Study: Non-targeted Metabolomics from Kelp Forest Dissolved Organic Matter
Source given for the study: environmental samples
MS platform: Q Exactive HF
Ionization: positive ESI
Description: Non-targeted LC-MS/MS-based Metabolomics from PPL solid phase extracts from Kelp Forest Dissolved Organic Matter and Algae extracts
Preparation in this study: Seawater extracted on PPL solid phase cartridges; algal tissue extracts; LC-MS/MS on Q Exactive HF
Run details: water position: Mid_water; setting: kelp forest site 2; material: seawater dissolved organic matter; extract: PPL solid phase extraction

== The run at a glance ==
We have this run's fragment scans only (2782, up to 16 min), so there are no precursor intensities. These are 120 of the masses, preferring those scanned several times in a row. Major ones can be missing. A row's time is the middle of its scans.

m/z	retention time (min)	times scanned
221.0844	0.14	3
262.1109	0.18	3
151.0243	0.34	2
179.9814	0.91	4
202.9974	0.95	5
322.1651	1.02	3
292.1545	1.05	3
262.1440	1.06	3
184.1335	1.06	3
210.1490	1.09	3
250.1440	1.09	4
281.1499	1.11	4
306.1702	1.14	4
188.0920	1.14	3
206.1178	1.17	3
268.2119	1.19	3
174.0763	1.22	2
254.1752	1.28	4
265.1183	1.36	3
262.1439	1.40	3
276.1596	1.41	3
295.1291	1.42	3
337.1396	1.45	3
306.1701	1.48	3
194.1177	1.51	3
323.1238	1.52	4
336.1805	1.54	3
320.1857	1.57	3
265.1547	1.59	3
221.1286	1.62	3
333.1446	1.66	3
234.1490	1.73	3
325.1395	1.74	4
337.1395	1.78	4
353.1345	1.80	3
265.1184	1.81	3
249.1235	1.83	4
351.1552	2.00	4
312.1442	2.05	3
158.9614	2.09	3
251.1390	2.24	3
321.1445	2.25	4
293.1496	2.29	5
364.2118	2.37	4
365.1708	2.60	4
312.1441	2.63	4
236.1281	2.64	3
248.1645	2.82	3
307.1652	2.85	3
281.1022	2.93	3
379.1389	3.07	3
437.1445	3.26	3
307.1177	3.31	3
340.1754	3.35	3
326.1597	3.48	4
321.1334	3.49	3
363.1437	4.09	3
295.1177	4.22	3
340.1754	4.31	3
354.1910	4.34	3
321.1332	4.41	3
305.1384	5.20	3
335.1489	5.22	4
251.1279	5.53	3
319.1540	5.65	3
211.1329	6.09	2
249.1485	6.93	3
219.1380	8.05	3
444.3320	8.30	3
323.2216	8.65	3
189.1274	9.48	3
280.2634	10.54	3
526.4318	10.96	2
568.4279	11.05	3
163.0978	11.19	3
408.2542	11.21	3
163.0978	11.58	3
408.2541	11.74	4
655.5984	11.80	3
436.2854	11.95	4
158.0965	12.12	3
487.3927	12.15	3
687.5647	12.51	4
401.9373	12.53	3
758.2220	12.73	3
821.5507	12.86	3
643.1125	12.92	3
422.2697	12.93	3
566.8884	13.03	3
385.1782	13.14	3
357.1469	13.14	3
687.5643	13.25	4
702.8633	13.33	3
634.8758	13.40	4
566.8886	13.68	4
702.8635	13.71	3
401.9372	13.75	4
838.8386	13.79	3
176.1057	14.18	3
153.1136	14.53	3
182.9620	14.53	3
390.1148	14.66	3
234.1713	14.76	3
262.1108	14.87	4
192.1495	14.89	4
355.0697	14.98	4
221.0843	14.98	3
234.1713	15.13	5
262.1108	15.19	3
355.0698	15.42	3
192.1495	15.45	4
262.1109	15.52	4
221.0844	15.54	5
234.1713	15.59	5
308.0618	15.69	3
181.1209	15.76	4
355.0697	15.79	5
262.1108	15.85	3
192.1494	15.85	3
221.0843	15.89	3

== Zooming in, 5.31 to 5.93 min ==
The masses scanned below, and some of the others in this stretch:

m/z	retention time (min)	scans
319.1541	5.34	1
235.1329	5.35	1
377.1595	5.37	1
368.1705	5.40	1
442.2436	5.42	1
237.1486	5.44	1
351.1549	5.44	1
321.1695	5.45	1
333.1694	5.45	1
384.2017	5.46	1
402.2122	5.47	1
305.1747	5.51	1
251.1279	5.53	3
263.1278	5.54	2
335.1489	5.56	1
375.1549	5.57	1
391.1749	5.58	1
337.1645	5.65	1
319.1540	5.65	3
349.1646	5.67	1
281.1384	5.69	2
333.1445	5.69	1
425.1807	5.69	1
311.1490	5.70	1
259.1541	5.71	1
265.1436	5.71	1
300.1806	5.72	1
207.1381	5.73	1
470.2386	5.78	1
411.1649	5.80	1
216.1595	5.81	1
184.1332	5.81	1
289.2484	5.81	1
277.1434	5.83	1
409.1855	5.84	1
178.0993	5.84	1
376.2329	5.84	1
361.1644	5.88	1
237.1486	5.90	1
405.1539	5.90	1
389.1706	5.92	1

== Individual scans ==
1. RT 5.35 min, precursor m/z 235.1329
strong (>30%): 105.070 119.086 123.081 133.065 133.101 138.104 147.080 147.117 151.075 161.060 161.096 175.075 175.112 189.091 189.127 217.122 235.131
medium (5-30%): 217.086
Mass differences fit H2O to 217.122, CH2O2 to 189.127, C2H6O to 189.091, C2H4O2 to 175.112. By mass alone: 161.096 C11H13O+, 147.080 C10H11O+, 133.101 C10H13+, 133.065 C9H9O+, 123.081 C8H11O+, 119.086 C9H11+, 105.070 C8H9+.

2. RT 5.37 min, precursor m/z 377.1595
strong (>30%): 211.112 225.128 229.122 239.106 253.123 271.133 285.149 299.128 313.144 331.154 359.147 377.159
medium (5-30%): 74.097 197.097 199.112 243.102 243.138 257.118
Ion C20H25O7+, likely [M+H]+ of C20H24O7; structure open. (p = 0.88).
Annotated peaks: 377.159 C20H25O7+ (precursor); 331.154 C19H23O5+ (CH2O2 lost); 313.144 C19H21O4+ (CH2O2 + H2O lost); 299.128 C18H19O4+ (C2H6O3 lost); 285.149 C18H21O3+ (C2H4O4 lost); 257.118 C16H17O3+; 253.123 C17H17O2+; 243.102 C15H15O3+; 239.106 C16H15O2+; 229.122 C15H17O2+; 225.128 C16H17O+; 211.112 C15H15O+; 199.112 C14H15O+; 197.097 C14H13O+

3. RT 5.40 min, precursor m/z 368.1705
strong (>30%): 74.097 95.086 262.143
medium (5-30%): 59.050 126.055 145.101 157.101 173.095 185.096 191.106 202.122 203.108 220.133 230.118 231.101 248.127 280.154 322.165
Ion formula C18H26NO7+; adduct and structure open. (p = 0.95).
Annotated peaks: 322.165 C17H24NO5+ (CH2O2 lost); 231.101 C14H15O3+; 230.118 C14H16NO2+; 220.133 C13H18NO2+; 203.108 C13H15O2+; 185.096 C13H13O+; 157.101 C12H13+; 145.101 C11H13+; 126.055 C6H8NO2+; 95.086 C7H11+; 74.097 C4H12N+; 59.050 C3H7O+

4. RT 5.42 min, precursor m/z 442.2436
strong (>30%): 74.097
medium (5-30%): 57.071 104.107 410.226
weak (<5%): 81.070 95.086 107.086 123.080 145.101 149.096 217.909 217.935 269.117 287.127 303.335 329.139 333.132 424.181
Tentative composition C22H36NO8+. (p = 0.54).
Annotated peaks: 104.107 C5H14NO+; 74.097 C4H12N+; 57.071 C4H9+

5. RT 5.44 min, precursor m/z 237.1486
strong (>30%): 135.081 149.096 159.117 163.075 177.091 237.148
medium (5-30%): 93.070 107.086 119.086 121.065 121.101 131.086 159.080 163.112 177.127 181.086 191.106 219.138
Ion C14H21O3+, likely [M+H]+ of C14H20O3; structure open. (p = 0.71).
Annotated peaks: 237.148 C14H21O3+ (precursor); 191.106 C12H15O2+ (C2H6O lost); 181.086 C10H13O3+ (C4H8 lost); 177.127 C12H17O+ (C2H4O2 lost); 177.091 C11H13O2+ (C3H8O lost); 163.112 C11H15O+ (C3H6O2 lost); 163.075 C10H11O2+ (C4H10O lost); 159.117 C12H15+ (C2H6O3 lost); 159.080 C11H11O+; 149.096 C10H13O+ (C4H8O2 lost); 135.081 C9H11O+; 131.086 C10H11+; 121.101 C9H13+; 121.065 C8H9O+; 119.086 C9H11+; 107.086 C8H11+; 93.070 C7H9+

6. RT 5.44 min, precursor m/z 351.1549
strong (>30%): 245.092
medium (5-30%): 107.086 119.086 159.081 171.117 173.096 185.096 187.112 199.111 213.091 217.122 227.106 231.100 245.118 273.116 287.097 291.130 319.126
Ion C17H23N2O6+, likely [M+H]+ of C17H22N2O6; structure open. (p = 0.82).
Annotated peaks: 245.118 C15H17O3+; 217.122 C14H17O2+; 213.091 C14H13O2+; 187.112 C13H15O+; 185.096 C13H13O+; 173.096 C12H13O+; 171.117 C13H15+; 159.081 C11H11O+; 119.086 C9H11+; 107.086 C8H11+

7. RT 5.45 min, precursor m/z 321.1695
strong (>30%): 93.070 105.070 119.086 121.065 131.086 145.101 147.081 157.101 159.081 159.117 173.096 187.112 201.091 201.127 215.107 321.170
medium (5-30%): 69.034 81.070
Ion C18H25O5+, likely [M+H]+ of C18H24O5; structure open. (p = 0.78).
Annotated peaks: 321.170 C18H25O5+ (precursor); 215.107 C14H15O2+; 201.091 C13H13O2+; 187.112 C13H15O+; 173.096 C12H13O+; 159.117 C12H15+; 159.081 C11H11O+; 157.101 C12H13+; 147.081 C10H11O+; 145.101 C11H13+; 131.086 C10H11+; 121.065 C8H9O+; 119.086 C9H11+; 105.070 C8H9+; 93.070 C7H9+; 81.070 C6H9+; 69.034 C4H5O+

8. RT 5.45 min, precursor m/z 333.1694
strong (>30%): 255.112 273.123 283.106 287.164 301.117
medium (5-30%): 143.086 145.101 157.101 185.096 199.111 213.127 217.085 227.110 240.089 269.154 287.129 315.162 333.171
Tentative composition C19H25O5+. The call may need more than this one scan.

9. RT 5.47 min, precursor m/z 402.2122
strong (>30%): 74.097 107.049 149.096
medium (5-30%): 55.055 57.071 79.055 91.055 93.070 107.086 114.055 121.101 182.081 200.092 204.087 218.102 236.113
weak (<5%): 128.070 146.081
Ion C19H32NO8+, likely [M+H]+ of C19H31NO8; structure open. (p = 0.92).
Annotated peaks: 236.113 C9H18NO6+; 218.102 C9H16NO5+; 204.087 C8H14NO5+; 200.092 C9H14NO4+; 182.081 C9H12NO3+; 149.096 C10H13O+; 146.081 C6H12NO3+; 128.070 C6H10NO2+; 121.101 C9H13+; 114.055 C5H8NO2+; 107.086 C8H11+; 107.049 C7H7O+; 93.070 C7H9+; 91.055 C7H7+; 79.055 C6H7+; 74.097 C4H12N+; 57.071 C4H9+; 55.055 C4H7+

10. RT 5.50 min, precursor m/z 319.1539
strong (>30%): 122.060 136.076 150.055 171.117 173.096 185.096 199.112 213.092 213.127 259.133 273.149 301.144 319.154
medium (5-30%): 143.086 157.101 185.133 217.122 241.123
Ion formula C18H23O5+; adduct and structure open. (p = 0.99).
Annotated peaks: 319.154 C18H23O5+ (precursor); 301.144 C18H21O4+ (H2O lost); 273.149 C17H21O3+ (CH2O2 lost); 259.133 C16H19O3+ (C2H4O2 lost); 241.123 C16H17O2+ (C2H6O3 lost); 217.122 C14H17O2+; 213.127 C15H17O+; 213.092 C14H13O2+; 199.112 C14H15O+; 185.133 C14H17+; 185.096 C13H13O+; 173.096 C12H13O+; 171.117 C13H15+; 157.101 C12H13+; 143.086 C11H11+

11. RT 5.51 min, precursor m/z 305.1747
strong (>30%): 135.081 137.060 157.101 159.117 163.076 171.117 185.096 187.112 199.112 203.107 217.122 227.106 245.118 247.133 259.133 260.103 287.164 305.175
Ion formula C18H25O4+; adduct and structure open. (p = 1.00).
Annotated peaks: 305.175 C18H25O4+ (precursor); 287.164 C18H23O3+ (H2O lost); 259.133 C16H19O3+ (C2H6O lost); 247.133 C15H19O3+ (C3H6O lost); 245.118 C15H17O3+ (C3H8O lost); 217.122 C14H17O2+ (C4H8O2 lost); 203.107 C13H15O2+; 199.112 C14H15O+; 187.112 C13H15O+; 185.096 C13H13O+; 171.117 C13H15+; 163.076 C10H11O2+; 159.117 C12H15+; 157.101 C12H13+; 137.060 C8H9O2+; 135.081 C9H11O+

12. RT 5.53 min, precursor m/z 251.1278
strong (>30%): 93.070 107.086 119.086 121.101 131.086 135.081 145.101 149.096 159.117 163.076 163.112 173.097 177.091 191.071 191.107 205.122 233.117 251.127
Level 3: related to the [M+H]+ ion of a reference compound, CC(C(=O)O)=C1CCC2(C)CCC(=O)C(C)C2C1=O, with -CH2 (-14.0157 Da). That gives C14H18O4 ([M+H]+). The formula is firmer than the structure.
Annotated peaks: 251.127 C14H19O4+ (precursor); 233.117 C14H17O3+ (H2O lost); 205.122 C13H17O2+ (CH2O2 lost); 191.107 C12H15O2+ (C2H4O2 lost); 177.091 C11H13O2+ (C3H6O2 lost); 173.097 C12H13O+ (C2H6O3 lost); 163.112 C11H15O+ (C3H4O3 lost); 163.076 C10H11O2+ (C4H8O2 lost); 159.117 C12H15+ (C2H4O4 lost); 149.096 C10H13O+; 145.101 C11H13+; 135.081 C9H11O+; 131.086 C10H11+; 121.101 C9H13+; 119.086 C9H11+; 107.086 C8H11+; 93.070 C7H9+

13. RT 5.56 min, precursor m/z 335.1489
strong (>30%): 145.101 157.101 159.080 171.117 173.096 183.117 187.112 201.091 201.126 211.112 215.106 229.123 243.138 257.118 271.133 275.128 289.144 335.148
Ion formula C18H23O6+; adduct and structure open. (p = 1.00).
Annotated peaks: 335.148 C18H23O6+ (precursor); 289.144 C17H21O4+ (CH2O2 lost); 275.128 C16H19O4+ (C2H4O2 lost); 271.133 C17H19O3+ (CH2O2 + H2O lost); 257.118 C16H17O3+ (C2H6O3 lost); 243.138 C16H19O2+ (C2H4O4 lost); 229.123 C15H17O2+; 215.106 C14H15O2+; 211.112 C15H15O+; 201.091 C13H13O2+; 187.112 C13H15O+; 183.117 C14H15+; 173.096 C12H13O+; 171.117 C13H15+; 159.080 C11H11O+; 157.101 C12H13+; 145.101 C11H13+

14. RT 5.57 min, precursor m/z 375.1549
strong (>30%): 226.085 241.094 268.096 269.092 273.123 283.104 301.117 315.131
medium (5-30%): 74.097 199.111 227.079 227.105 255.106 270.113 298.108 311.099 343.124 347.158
By mass alone: 74.097 C4H12N+.

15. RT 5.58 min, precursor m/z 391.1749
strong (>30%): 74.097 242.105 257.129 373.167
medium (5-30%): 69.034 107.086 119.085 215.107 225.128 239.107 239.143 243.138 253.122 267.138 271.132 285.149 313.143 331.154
Mass differences fit C2H4O2 to 331.154. By mass alone: 119.085 C9H11+, 107.086 C8H11+, 74.097 C4H12N+, 69.034 C4H5O+.

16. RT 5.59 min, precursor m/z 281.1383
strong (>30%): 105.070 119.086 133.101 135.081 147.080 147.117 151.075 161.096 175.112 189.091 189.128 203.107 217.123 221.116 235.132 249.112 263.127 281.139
Ion C15H21O5+, likely [M+H]+ of C15H20O5; structure open. (p = 0.87).
Annotated peaks: 281.139 C15H21O5+ (precursor); 217.123 C14H17O2+ (CH2O2 + H2O lost); 203.107 C13H15O2+ (C2H6O3 lost); 189.128 C13H17O+ (C2H4O4 lost); 189.091 C12H13O2+ (C3H8O3 lost); 175.112 C12H15O+; 161.096 C11H13O+; 151.075 C9H11O2+; 147.117 C11H15+; 147.080 C10H11O+; 135.081 C9H11O+; 133.101 C10H13+; 119.086 C9H11+; 105.070 C8H9+

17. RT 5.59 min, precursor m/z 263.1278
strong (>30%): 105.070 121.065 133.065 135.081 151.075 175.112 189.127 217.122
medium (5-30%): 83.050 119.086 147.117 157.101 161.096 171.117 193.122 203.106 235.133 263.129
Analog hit: a known compound | CC(C(=O)O)=C1CCC2(C)CCC(=O)C(C)C2C1=O | [M+H]+ | delta -2.0157 | -H2. Ion C15H19O4+, neutral C15H18O4. The formula is firmer than the structure.
Annotated peaks: 263.129 C15H19O4+ (precursor); 235.133 C14H19O3+ (CO lost); 217.122 C14H17O2+ (CH2O2 lost); 203.106 C13H15O2+ (C2H4O2 lost); 189.127 C13H17O+ (C2H2O3 lost); 175.112 C12H15O+ (C3H4O3 lost); 171.117 C13H15+ (C2H4O4 lost); 161.096 C11H13O+; 157.101 C12H13+; 151.075 C9H11O2+; 147.117 C11H15+; 135.081 C9H11O+; 133.065 C9H9O+; 121.065 C8H9O+; 119.086 C9H11+; 105.070 C8H9+; 83.050 C5H7O+

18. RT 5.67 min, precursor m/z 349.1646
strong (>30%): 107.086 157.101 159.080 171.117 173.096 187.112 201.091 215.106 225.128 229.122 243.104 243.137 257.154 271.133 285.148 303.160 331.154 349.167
Ion C19H25O6+, likely [M+H]+ of C19H24O6; structure open. (p = 0.81).
Annotated peaks: 349.167 C19H25O6+ (precursor); 303.160 C18H23O4+ (CH2O2 lost); 285.148 C18H21O3+ (CH2O2 + H2O lost); 271.133 C17H19O3+ (C2H6O3 lost); 257.154 C17H21O2+ (C2H4O4 lost); 225.128 C16H17O+; 201.091 C13H13O2+; 187.112 C13H15O+; 173.096 C12H13O+; 171.117 C13H15+; 159.080 C11H11O+; 157.101 C12H13+; 107.086 C8H11+

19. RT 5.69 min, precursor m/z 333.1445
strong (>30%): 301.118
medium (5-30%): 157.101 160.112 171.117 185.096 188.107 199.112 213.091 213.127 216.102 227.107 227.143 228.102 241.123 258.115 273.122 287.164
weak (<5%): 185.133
Ion C17H21N2O5+, likely [M+H]+ of C17H20N2O5; structure open.

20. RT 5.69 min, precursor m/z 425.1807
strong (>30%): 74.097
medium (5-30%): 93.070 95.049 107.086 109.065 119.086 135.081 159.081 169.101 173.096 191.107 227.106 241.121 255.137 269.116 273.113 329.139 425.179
Tentative composition C21H29O9+. (p = 0.84).
Annotated peaks: 425.179 C21H29O9+ (precursor); 329.139 C19H21O5+; 273.113 C16H17O4+; 191.107 C12H15O2+; 173.096 C12H13O+; 169.101 C13H13+; 159.081 C11H11O+; 135.081 C9H11O+; 119.086 C9H11+; 109.065 C7H9O+; 107.086 C8H11+; 95.049 C6H7O+; 93.070 C7H9+
Ranked candidates for C21H28O9 [M+H]+: neosolaniol, CC(=O)OCC12CC(OC(C)=O)C(C)=CC1OC1C(O)C(OC(C)=O)C2(C)C12CO2 0.21; something else 0.79

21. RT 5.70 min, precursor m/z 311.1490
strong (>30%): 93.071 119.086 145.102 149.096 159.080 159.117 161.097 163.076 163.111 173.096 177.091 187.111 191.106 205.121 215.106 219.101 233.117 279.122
Ion C16H23O6+, likely [M+H]+ of C16H22O6; structure open. (p = 0.94).
Annotated peaks: 233.117 C14H17O3+ (C2H6O3 lost); 215.106 C14H15O2+; 191.106 C12H15O2+; 187.111 C13H15O+; 177.091 C11H13O2+; 173.096 C12H13O+; 163.111 C11H15O+; 163.076 C10H11O2+; 161.097 C11H13O+; 159.117 C12H15+; 159.080 C11H11O+; 149.096 C10H13O+; 145.102 C11H13+; 119.086 C9H11+; 93.071 C7H9+

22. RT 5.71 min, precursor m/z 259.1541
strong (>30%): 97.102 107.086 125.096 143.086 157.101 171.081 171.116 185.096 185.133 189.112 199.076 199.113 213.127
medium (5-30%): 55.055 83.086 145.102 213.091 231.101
Mass differences fit C6H10O5 to 97.102. By mass alone: 125.096 C8H13O+, 107.086 C8H11+, 97.102 C7H13+, 83.086 C6H11+.

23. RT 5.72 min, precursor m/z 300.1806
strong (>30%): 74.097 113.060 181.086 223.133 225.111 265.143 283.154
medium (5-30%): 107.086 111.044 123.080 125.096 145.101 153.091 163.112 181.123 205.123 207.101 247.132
Ion formula C15H26NO5+; adduct and structure open. (p = 1.00).
Annotated peaks: 283.154 C15H23O5+ (NH3 lost); 223.133 C13H19O3+ (C2H7NO2 lost); 205.123 C13H17O2+; 181.123 C11H17O2+; 181.086 C10H13O3+; 163.112 C11H15O+; 153.091 C9H13O2+; 145.101 C11H13+; 125.096 C8H13O+; 123.080 C8H11O+; 113.060 C6H9O2+; 111.044 C6H7O2+; 107.086 C8H11+

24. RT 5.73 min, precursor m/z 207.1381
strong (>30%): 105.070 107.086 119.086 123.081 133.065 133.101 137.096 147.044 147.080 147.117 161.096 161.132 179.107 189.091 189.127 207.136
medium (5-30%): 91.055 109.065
Mass differences fit C2H4 to 179.107, CH2O2 to 161.132, C2H6O to 161.096, C2H4O2 to 147.117. Candidate ion formulas, none certain: C13H19O2+, score 0.92. Assuming C13H19O2+: assigned ions: 189.127 C13H17O+, 179.107 C11H15O2+, 161.132 C12H17+, 161.096 C11H13O+, 147.117 C11H15+, 147.080 C10H11O+, 137.096 C9H13O+, 133.101 C10H13+, 133.065 C9H9O+, 123.081 C8H11O+, 119.086 C9H11+, 109.065 C7H9O+, 107.086 C8H11+, 105.070 C8H9+, 91.055 C7H7+.

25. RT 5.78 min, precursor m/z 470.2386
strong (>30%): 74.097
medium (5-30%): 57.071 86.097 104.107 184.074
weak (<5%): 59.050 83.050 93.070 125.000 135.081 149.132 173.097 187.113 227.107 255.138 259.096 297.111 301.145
By mass alone: 104.107 C5H14NO+, 86.097 C5H12N+, 74.097 C4H12N+.

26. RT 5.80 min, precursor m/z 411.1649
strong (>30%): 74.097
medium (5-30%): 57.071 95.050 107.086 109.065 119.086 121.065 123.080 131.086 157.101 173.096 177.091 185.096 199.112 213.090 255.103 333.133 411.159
Tentative composition C20H27O9+. (p = 0.73).
Annotated peaks: 199.112 C14H15O+; 185.096 C13H13O+; 177.091 C11H13O2+; 173.096 C12H13O+; 157.101 C12H13+; 131.086 C10H11+; 123.080 C8H11O+; 121.065 C8H9O+; 119.086 C9H11+; 109.065 C7H9O+; 107.086 C8H11+; 95.050 C6H7O+; 57.071 C4H9+

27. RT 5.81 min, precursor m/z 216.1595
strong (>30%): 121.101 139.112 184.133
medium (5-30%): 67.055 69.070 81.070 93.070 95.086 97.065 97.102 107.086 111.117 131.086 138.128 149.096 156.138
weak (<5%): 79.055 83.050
Ion C11H22NO3+, likely [M+H]+ of C11H21NO3; structure open. (p = 1.00). Likely class: Fatty Acyls.
Annotated peaks: 184.133 C10H18NO2+ (CH4O lost); 156.138 C9H18NO+ (C2H4O2 lost); 149.096 C10H13O+; 139.112 C9H15O+ (C2H7NO2 lost); 138.128 C9H16N+ (C2H6O3 lost); 131.086 C10H11+; 121.101 C9H13+; 111.117 C8H15+; 107.086 C8H11+; 97.102 C7H13+; 97.065 C6H9O+; 95.086 C7H11+; 93.070 C7H9+; 83.050 C5H7O+; 81.070 C6H9+; 79.055 C6H7+; 69.070 C5H9+; 67.055 C5H7+

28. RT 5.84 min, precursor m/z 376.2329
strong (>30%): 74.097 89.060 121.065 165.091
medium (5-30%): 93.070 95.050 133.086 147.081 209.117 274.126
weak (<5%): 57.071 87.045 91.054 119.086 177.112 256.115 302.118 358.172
Ion formula C18H34NO7+; adduct and structure open. (p = 1.00). Likely class: Phenol ethers.
Annotated peaks: 165.091 C10H13O2+; 147.081 C10H11O+; 133.086 C6H13O3+; 121.065 C8H9O+; 119.086 C9H11+; 95.050 C6H7O+; 93.070 C7H9+; 91.054 C7H7+; 89.060 C4H9O2+; 57.071 C4H9+

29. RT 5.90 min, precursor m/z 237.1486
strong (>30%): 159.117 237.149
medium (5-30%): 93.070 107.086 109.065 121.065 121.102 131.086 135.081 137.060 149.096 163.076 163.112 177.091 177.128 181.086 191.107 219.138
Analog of parthenolide (C=C1C(=O)OC2C1CCC(C)=CCCC1(C)OC21); mass difference -12.0000, -C. Formula C14H20O3, [M+H]+. The scaffold is a hypothesis.
Annotated peaks: 237.149 C14H21O3+ (precursor); 219.138 C14H19O2+ (H2O lost); 191.107 C12H15O2+ (C2H6O lost); 177.128 C12H17O+ (C2H4O2 lost); 177.091 C11H13O2+ (C3H8O lost); 163.112 C11H15O+ (C3H6O2 lost); 163.076 C10H11O2+ (C4H10O lost); 159.117 C12H15+ (C2H6O3 lost); 149.096 C10H13O+ (C4H8O2 lost); 137.060 C8H9O2+; 135.081 C9H11O+; 131.086 C10H11+; 121.102 C9H13+; 121.065 C8H9O+; 109.065 C7H9O+; 107.086 C8H11+; 93.070 C7H9+

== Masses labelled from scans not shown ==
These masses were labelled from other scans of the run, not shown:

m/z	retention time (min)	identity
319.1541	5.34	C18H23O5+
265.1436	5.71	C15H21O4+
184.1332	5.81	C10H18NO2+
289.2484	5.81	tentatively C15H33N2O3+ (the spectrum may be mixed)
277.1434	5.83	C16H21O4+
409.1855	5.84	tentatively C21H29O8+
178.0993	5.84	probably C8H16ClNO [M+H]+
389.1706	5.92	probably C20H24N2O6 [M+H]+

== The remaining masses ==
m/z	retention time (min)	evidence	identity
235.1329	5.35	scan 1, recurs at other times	no label (perhaps background, or a peak's tail)
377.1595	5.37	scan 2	probably C20H24O7 [M+H]+
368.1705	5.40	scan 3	C18H26NO7+
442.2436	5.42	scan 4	tentatively C22H36NO8+
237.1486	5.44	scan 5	probably C14H20O3 [M+H]+
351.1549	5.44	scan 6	probably C17H22N2O6 [M+H]+
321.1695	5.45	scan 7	probably C18H24O5 [M+H]+
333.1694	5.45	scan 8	tentatively C19H25O5+
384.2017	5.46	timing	probably [M+H-H2O]+ of the molecule that gives 402.2122 (C19H31NO8)
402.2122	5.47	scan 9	probably C19H31NO8 [M+H]+
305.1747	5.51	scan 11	C18H25O4+
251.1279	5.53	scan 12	probably C14H18O4 [M+H]+
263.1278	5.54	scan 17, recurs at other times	probably C15H18O4 [M+H]+ (perhaps background, or a peak's tail)
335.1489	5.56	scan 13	C18H23O6+
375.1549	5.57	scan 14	no label
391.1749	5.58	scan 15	no label
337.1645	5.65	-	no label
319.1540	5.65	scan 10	C18H23O5+
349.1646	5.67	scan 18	probably C19H24O6 [M+H]+
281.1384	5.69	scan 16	probably C15H20O5 [M+H]+
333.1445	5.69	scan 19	probably C17H20N2O5 [M+H]+
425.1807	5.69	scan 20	tentatively C21H29O9+
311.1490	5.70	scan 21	probably C16H22O6 [M+H]+
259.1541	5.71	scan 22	no label
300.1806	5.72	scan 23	C15H26NO5+
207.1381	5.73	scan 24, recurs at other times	no label (perhaps background, or a peak's tail)
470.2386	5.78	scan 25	no label
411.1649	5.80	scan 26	tentatively C20H27O9+
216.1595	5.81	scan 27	probably C11H21NO3 [M+H]+
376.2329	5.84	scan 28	C18H34NO7+, in a PEG-type series, so probably a contaminant
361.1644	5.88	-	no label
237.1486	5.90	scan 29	probably C14H20O3 [M+H]+
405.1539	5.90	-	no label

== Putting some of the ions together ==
- At 5.47 min, 2 masses probably come from one molecule, C19H31NO8: 402.2122 [M+H]+ and 384.2017 [M+H-H2O]+.